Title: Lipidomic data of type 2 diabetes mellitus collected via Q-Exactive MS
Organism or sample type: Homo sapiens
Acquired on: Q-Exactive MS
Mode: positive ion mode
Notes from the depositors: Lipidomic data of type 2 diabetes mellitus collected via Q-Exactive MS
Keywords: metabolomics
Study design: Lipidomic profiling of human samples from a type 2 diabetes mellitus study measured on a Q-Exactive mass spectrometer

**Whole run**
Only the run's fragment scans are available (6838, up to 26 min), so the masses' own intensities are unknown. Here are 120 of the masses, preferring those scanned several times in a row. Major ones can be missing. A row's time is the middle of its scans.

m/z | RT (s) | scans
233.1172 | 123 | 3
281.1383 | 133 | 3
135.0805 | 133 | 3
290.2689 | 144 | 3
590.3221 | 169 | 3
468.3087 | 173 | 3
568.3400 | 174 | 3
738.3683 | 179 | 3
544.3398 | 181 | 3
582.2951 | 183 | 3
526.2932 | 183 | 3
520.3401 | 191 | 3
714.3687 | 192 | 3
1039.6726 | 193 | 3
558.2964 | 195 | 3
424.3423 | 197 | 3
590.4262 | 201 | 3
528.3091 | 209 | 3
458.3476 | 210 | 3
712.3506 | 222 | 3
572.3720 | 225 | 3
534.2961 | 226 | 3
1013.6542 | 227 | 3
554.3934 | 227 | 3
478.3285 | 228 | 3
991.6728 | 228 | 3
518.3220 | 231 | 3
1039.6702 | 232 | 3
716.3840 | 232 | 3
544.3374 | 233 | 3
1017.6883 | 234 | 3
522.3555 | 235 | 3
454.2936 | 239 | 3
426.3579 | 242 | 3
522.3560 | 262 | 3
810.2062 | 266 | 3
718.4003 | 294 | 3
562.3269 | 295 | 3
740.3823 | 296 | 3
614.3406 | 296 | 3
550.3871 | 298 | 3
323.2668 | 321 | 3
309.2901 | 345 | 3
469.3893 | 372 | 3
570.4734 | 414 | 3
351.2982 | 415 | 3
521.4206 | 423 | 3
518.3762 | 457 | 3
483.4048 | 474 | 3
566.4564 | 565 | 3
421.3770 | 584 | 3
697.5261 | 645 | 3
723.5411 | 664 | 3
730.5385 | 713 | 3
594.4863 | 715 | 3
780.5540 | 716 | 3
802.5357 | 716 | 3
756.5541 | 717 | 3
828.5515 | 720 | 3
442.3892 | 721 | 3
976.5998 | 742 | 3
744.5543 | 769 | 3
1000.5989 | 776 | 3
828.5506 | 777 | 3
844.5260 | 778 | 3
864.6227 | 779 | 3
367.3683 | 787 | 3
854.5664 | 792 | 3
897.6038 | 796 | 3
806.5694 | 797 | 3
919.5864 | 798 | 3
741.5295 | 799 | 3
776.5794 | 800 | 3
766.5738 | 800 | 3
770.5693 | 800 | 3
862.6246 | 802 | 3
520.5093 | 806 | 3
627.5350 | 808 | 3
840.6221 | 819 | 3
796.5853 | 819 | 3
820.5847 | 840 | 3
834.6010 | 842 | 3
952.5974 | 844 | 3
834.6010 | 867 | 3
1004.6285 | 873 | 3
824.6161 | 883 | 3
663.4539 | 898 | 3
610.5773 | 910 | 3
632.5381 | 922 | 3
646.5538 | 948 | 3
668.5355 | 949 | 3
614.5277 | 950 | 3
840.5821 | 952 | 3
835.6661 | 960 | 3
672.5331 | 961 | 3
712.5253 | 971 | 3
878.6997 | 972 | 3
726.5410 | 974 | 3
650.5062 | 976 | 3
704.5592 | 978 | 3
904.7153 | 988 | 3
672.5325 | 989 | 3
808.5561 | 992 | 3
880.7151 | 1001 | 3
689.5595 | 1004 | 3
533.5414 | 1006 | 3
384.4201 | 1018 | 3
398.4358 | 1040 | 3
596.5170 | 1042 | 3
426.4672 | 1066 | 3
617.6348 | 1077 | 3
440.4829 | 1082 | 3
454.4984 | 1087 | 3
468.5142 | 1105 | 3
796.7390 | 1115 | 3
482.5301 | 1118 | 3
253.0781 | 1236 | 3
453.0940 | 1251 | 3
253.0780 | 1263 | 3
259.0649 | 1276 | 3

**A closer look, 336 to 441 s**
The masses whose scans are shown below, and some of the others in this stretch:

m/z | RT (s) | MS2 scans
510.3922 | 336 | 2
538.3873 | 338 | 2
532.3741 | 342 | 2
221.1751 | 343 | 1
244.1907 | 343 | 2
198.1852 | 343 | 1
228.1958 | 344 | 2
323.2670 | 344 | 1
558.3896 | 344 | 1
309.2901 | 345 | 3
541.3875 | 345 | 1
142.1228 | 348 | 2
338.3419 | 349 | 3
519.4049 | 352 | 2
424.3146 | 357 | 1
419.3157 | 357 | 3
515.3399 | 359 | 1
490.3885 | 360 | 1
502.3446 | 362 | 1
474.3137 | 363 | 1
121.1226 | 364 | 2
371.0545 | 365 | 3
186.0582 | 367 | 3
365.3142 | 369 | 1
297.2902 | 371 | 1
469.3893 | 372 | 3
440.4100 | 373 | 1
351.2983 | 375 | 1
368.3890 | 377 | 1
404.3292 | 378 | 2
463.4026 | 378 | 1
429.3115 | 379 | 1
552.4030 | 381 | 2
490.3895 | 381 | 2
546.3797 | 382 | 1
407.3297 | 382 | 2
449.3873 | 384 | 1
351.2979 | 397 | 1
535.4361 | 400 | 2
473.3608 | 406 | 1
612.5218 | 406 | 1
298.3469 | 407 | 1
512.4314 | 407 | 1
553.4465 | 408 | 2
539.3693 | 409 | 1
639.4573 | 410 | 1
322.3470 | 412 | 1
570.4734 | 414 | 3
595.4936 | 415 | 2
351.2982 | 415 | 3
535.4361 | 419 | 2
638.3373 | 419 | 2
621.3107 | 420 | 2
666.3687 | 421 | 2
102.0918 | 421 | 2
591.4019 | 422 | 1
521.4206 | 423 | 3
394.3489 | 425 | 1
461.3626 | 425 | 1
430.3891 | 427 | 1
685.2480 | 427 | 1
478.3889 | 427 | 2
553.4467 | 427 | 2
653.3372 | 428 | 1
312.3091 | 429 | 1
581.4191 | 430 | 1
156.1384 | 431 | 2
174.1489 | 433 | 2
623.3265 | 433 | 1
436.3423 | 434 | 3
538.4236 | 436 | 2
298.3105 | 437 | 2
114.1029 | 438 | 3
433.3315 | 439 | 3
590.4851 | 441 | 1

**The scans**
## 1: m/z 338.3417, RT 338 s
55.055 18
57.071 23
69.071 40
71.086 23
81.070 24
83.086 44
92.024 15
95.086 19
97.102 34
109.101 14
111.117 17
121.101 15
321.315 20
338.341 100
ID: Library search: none. Ranked ion formulas (unconfirmed): C22H44NO+, score 0.91. The first would be C22H43NO as [M+H]+. Under C22H44NO+: peaks explained: 121.101 C9H13+, 111.117 C8H15+, 109.101 C8H13+, 97.102 C7H13+, 95.086 C7H11+, 83.086 C6H11+, 81.070 C6H9+, 71.086 C5H11+, 69.071 C5H9+, 57.071 C4H9+, 55.055 C4H7+.

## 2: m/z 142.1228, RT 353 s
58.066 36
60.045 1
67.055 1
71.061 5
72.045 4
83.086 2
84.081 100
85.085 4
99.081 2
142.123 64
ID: Likely formula C8H15NO ([M+H]+, ion C8H16NO+). Confidence 0.72.
Annotated peaks:
58.066 C3H8N+ loss of C5H8O
84.081 C5H10N+ loss of C3H6O
142.123 C8H16NO+ (precursor)

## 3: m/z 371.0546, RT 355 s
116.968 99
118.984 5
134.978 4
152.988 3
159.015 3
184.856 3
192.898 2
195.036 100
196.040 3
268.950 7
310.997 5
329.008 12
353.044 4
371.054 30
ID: Reads as metal adduct ion. Confidence 0.78.

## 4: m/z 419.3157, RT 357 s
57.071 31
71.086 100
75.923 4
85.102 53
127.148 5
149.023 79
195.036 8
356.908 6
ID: Likely formula C26H42O4 ([M+H]+, ion C26H43O4+). Confidence 0.97. Likely class: Benzene and substituted derivatives.
Annotated peaks:
57.071 C4H9+
71.086 C5H11+
85.102 C6H13+
127.148 C9H19+
149.023 C8H5O3+

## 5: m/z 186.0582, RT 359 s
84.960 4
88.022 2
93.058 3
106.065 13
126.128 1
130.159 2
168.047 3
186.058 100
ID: Best ion formula, uncertain: C8H12NO2S+. Confidence 0.62.
Annotated peaks:
88.022 C3H6NS+ loss of C5H6O2
93.058 C6H7N+•
106.065 C7H8N+ loss of CH4O2S
168.047 C8H10NOS+ loss of H2O
186.058 C8H12NO2S+ (precursor)

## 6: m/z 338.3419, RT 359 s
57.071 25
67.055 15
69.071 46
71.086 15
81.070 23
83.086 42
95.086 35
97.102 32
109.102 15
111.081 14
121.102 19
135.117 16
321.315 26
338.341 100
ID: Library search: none. Ranked ion formulas (unconfirmed): C22H44NO+, score 0.91. The first would be C22H43NO as [M+H]+. Under C22H44NO+: peaks explained: 135.117 C10H15+, 121.102 C9H13+, 111.081 C7H11O+, 109.102 C8H13+, 97.102 C7H13+, 95.086 C7H11+, 83.086 C6H11+, 81.070 C6H9+, 71.086 C5H11+, 69.071 C5H9+, 67.055 C5H7+, 57.071 C4H9+.

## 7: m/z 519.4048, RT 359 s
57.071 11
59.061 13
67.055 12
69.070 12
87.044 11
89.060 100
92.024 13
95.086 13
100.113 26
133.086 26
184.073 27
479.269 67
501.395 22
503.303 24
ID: Best ion formula, uncertain: C32H55O5+. Confidence 0.70.
Annotated peaks:
57.071 C4H9+
67.055 C5H7+
69.070 C5H9+
87.044 C4H7O2+
95.086 C7H11+
501.395 C32H53O4+ loss of H2O

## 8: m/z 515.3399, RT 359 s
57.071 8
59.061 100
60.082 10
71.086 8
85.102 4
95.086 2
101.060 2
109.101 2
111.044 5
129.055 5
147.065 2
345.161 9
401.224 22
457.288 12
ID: Best ion formula, uncertain: C30H48N2O3P+. This ion alone may not settle the call. Confidence 0.51.
Annotated peaks:
57.071 C4H9+
59.061 C2H7N2+
60.082 C3H10N+
71.086 C5H11+
457.288 C28H42O3P+ loss of C2H6N2

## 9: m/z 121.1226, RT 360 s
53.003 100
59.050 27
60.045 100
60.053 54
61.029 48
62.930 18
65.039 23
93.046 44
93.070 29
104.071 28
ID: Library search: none. No formula scored well.

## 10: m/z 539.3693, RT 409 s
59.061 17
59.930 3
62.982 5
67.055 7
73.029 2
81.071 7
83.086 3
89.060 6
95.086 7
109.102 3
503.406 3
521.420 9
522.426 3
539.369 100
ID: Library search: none. No formula scored well. By mass alone: 109.102 C8H13+, 95.086 C7H11+, 89.060 C4H9O2+, 83.086 C6H11+, 81.071 C6H9+, 73.029 C3H5O2+, 67.055 C5H7+.

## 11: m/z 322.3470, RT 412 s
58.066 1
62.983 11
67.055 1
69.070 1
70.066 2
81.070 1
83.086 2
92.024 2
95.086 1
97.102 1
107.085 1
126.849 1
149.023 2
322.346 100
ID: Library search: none. No formula scored well. By mass alone: 97.102 C7H13+, 95.086 C7H11+, 83.086 C6H11+, 81.070 C6H9+, 70.066 C4H8N+, 69.070 C5H9+, 67.055 C5H7+.

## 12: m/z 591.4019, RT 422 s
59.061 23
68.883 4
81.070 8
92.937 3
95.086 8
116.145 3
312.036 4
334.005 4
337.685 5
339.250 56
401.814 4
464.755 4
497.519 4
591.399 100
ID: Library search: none. No formula scored well. By mass alone: 95.086 C7H11+, 81.070 C6H9+.

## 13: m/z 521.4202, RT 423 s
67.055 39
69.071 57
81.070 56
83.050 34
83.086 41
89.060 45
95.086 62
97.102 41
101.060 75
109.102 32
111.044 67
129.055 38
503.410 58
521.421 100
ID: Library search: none. No formula scored well. Losses from the precursor: H2O to 503.410. By mass alone: 129.055 C6H9O3+, 111.044 C6H7O2+, 109.102 C8H13+, 101.060 C5H9O2+, 97.102 C7H13+, 95.086 C7H11+, 89.060 C4H9O2+, 83.086 C6H11+, 83.050 C5H7O+, 81.070 C6H9+, 69.071 C5H9+.

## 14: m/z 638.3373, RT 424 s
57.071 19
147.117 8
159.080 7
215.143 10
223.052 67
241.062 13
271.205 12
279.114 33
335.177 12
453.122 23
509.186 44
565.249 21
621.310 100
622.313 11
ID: The ion is C33H54NO7P2+. Confidence 0.90.
Annotated peaks:
57.071 C4H9+
147.117 C11H15+
159.080 C11H11O+
215.143 C15H19O+
223.052 C11H12O3P+
241.062 C11H14O4P+
335.177 C12H33O6P2+
509.186 C25H35O7P2+
565.249 C29H43O7P2+ loss of C4H11N

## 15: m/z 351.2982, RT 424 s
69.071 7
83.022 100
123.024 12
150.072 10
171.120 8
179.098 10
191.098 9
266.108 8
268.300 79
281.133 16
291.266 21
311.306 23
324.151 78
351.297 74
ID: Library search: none. No formula scored well. By mass alone: 69.071 C5H9+.

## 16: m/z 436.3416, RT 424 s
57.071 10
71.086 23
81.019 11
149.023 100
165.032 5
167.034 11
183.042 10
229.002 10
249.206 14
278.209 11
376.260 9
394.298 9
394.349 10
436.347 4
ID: Best ion formula, uncertain: C26H46NO4+. Confidence 0.84. Likely class: Benzene and substituted derivatives.
Annotated peaks:
57.071 C4H9+
71.086 C5H11+
149.023 C8H5O3+
167.034 C8H7O4+
249.206 C13H29O4+
394.298 C23H40NO4+ loss of C3H6
436.347 C26H46NO4+ (precursor)

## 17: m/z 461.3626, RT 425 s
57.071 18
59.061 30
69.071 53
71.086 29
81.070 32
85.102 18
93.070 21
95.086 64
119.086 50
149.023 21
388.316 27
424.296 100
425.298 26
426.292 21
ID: Best ion formula, uncertain: C29H49O4+. Confidence 0.55.
Annotated peaks:
57.071 C4H9+
69.071 C5H9+
71.086 C5H11+
81.070 C6H9+
85.102 C6H13+
93.070 C7H9+
95.086 C7H11+
119.086 C9H11+
149.023 C8H5O3+
Structure candidates for C29H48O4 [M+H]+, most likely first:
CC(=O)OC1CC2OC(O)(C1)C1CC3C4CCC(C(C)CCCC(C)C)C4(C)CCC3C21C: 0.08
CC(=O)OC1CCC2(C)C3CCC4(C)C(C(C)CCCC(C)C)CCC4C34CCC2(C1)OO4: 0.03
not listed: 0.89

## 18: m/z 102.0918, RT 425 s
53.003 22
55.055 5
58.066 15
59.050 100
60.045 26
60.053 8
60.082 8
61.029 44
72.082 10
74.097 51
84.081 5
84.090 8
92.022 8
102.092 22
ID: Best ion formula, uncertain: C5H12NO+. Confidence 0.90.
Annotated peaks:
55.055 C4H7+ loss of CH5NO
58.066 C3H8N+ loss of C2H4O
59.050 C3H7O+ loss of C2H5N
60.045 C2H6NO+ loss of C3H6
60.082 C3H10N+ loss of C2H2O
72.082 C4H10N+ loss of CH2O
74.097 C4H12N+ loss of CO
84.081 C5H10N+ loss of H2O
102.092 C5H12NO+ (precursor)

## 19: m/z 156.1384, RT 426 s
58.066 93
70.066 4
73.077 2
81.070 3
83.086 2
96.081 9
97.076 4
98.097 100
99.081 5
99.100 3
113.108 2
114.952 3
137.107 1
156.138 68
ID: Tentatively Triacetonamine, CC1(C)CC(=O)CC(C)(C)N1 (C9H17NO, [M+H]+). Confidence 0.66.
Annotated peaks:
58.066 C3H8N+ loss of C6H10O
70.066 C4H8N+ loss of C5H10O
96.081 C6H10N+ loss of C3H8O
98.097 C6H12N+ loss of C3H6O
99.081 C6H11O+ loss of C3H7N
156.138 C9H18NO+ (precursor)
Structure candidates for C9H17NO [M+H]+, most likely first:
Triacetonamine, CC1(C)CC(=O)CC(C)(C)N1: 0.66
not listed: 0.34

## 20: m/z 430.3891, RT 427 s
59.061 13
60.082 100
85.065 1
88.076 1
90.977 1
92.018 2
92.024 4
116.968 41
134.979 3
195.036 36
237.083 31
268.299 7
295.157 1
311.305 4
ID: Best ion formula, uncertain: C25H52NO4+. Some main peaks are unassigned, so the spectrum may be mixed.

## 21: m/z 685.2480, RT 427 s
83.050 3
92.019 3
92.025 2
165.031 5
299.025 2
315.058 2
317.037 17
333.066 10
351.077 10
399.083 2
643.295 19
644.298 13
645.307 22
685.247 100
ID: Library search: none. No formula scored well. By mass alone: 92.025 C4H2N3+, 83.050 C5H7O+.

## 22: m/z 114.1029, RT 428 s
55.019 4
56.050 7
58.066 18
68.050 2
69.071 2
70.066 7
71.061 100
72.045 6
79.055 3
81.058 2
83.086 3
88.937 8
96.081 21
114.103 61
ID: Likely formula C5H11N3 ([M+H]+, ion C5H12N3+). Confidence 0.73.
Annotated peaks:
56.050 C3H6N+ loss of C2H6N2
58.066 C3H8N+ loss of C2H4N2
70.066 C4H8N+ loss of CH4N2
71.061 C3H7N2+ loss of C2H5N
114.103 C5H12N3+ (precursor)

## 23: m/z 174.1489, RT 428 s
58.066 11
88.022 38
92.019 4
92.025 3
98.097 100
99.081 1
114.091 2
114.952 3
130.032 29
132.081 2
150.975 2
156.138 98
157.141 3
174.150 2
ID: The ion is C9H20NO2+. Confidence 1.00.
Annotated peaks:
58.066 C3H8N+
98.097 C6H12N+ loss of C3H8O2
156.138 C9H18NO+ loss of H2O
174.150 C9H20NO2+ (precursor)

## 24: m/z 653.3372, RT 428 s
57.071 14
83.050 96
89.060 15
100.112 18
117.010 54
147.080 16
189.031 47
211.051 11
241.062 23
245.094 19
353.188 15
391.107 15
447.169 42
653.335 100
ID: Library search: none. No formula scored well. By mass alone: 100.112 C6H14N+, 89.060 C4H9O2+, 83.050 C5H7O+.

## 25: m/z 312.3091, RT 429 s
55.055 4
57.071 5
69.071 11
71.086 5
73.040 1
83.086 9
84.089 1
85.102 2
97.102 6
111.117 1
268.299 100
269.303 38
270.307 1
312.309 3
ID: Best ion formula, uncertain: C19H39N2O+. The selected precursor is its M+1 isotope peak.

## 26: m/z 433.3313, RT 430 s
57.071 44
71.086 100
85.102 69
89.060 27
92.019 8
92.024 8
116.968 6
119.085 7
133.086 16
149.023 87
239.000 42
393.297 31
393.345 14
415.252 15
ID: Likely formula C27H44O4 ([M+H]+, ion C27H45O4+). Confidence 0.87. Likely class: Benzene and substituted derivatives.
Annotated peaks:
57.071 C4H9+
71.086 C5H11+
85.102 C6H13+
119.085 C9H11+
149.023 C8H5O3+
Structure candidates for C27H44O4 [M+H]+, most likely first:
CC(C)CCCCCCCOC(=O)c1ccccc1C(=O)OCCCCCCC(C)C: 0.14
2-O-decyl 1-O-nonyl benzene-1,2-dicarboxylate, CCCCCCCCCCOC(=O)c1ccccc1C(=O)OCCCCCCCCC: 0.09
not listed: 0.77

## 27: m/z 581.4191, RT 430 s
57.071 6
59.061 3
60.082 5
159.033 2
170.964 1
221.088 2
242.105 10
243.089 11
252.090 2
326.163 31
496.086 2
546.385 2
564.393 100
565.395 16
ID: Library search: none. No formula scored well. By mass alone: 60.082 C3H10N+, 57.071 C4H9+.

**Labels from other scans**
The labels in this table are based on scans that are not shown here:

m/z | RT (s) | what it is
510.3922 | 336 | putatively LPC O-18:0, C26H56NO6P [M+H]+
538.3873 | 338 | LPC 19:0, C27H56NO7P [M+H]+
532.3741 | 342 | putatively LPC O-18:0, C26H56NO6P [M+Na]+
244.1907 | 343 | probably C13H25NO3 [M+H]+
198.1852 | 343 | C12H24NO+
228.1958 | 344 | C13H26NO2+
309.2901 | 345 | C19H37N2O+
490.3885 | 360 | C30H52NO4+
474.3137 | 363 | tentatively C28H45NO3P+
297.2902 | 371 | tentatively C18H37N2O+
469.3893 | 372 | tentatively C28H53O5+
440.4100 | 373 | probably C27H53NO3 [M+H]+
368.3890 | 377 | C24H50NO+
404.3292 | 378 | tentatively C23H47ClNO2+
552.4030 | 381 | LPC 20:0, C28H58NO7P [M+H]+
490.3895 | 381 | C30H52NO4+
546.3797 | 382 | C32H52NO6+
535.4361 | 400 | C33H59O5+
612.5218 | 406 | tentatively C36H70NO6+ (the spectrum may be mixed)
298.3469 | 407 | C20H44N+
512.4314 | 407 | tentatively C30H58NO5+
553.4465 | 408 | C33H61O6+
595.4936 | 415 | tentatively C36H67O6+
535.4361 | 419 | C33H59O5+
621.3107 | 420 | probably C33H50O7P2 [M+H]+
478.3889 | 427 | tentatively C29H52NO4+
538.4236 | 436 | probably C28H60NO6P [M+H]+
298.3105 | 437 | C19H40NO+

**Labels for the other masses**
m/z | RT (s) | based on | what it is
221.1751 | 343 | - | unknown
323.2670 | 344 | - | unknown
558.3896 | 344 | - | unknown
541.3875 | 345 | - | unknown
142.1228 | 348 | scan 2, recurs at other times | probably C8H15NO [M+H]+ (perhaps background, or a peak's tail)
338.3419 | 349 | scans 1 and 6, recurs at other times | unknown (perhaps background, or a peak's tail)
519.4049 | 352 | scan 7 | tentatively C32H55O5+
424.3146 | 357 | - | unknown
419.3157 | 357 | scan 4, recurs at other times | probably C26H42O4 [M+H]+ (perhaps background, or a peak's tail)
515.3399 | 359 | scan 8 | tentatively C30H48N2O3P+
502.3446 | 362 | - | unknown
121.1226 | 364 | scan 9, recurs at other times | unknown (perhaps background, or a peak's tail)
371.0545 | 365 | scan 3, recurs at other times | probably a metal adduct ion (perhaps background, or a peak's tail)
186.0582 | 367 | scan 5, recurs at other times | tentatively C8H12NO2S+ (perhaps background, or a peak's tail)
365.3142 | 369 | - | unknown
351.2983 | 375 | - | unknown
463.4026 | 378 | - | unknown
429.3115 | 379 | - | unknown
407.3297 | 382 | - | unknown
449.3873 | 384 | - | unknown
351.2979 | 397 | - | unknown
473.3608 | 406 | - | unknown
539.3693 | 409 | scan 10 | unknown
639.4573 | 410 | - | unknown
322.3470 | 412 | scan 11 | unknown
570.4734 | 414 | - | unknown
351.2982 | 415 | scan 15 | unknown
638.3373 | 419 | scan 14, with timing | probably [M+NH4]+ of the molecule that gives 621.3107 (C33H50O7P2)
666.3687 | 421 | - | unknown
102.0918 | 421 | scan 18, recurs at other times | tentatively C5H12NO+ (perhaps background, or a peak's tail)
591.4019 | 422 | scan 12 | unknown
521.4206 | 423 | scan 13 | unknown
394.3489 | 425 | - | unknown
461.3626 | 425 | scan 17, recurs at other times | tentatively C29H49O4+ (perhaps background, or a peak's tail)
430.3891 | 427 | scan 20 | tentatively C25H52NO4+ (the spectrum may be mixed)
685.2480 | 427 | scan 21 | unknown
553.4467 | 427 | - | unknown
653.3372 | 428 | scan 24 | unknown
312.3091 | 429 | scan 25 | perhaps an isotope peak of C19H39N2O+
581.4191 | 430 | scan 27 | unknown
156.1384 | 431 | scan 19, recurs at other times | tentatively Triacetonamine, C9H17NO [M+H]+, usually a lab contaminant (perhaps background, or a peak's tail)
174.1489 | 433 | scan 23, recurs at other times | C9H20NO2+ (perhaps background, or a peak's tail)
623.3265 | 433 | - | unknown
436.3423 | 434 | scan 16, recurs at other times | tentatively C26H46NO4+ (perhaps background, or a peak's tail)
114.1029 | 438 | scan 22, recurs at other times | probably C5H11N3 [M+H]+ (perhaps background, or a peak's tail)
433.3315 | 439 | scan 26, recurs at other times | probably C27H44O4 [M+H]+ (perhaps background, or a peak's tail)
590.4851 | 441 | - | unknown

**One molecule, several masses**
- At 420 s, 2 masses probably come from one molecule, C33H50O7P2: 621.3107 [M+H]+ and 638.3373 [M+NH4]+.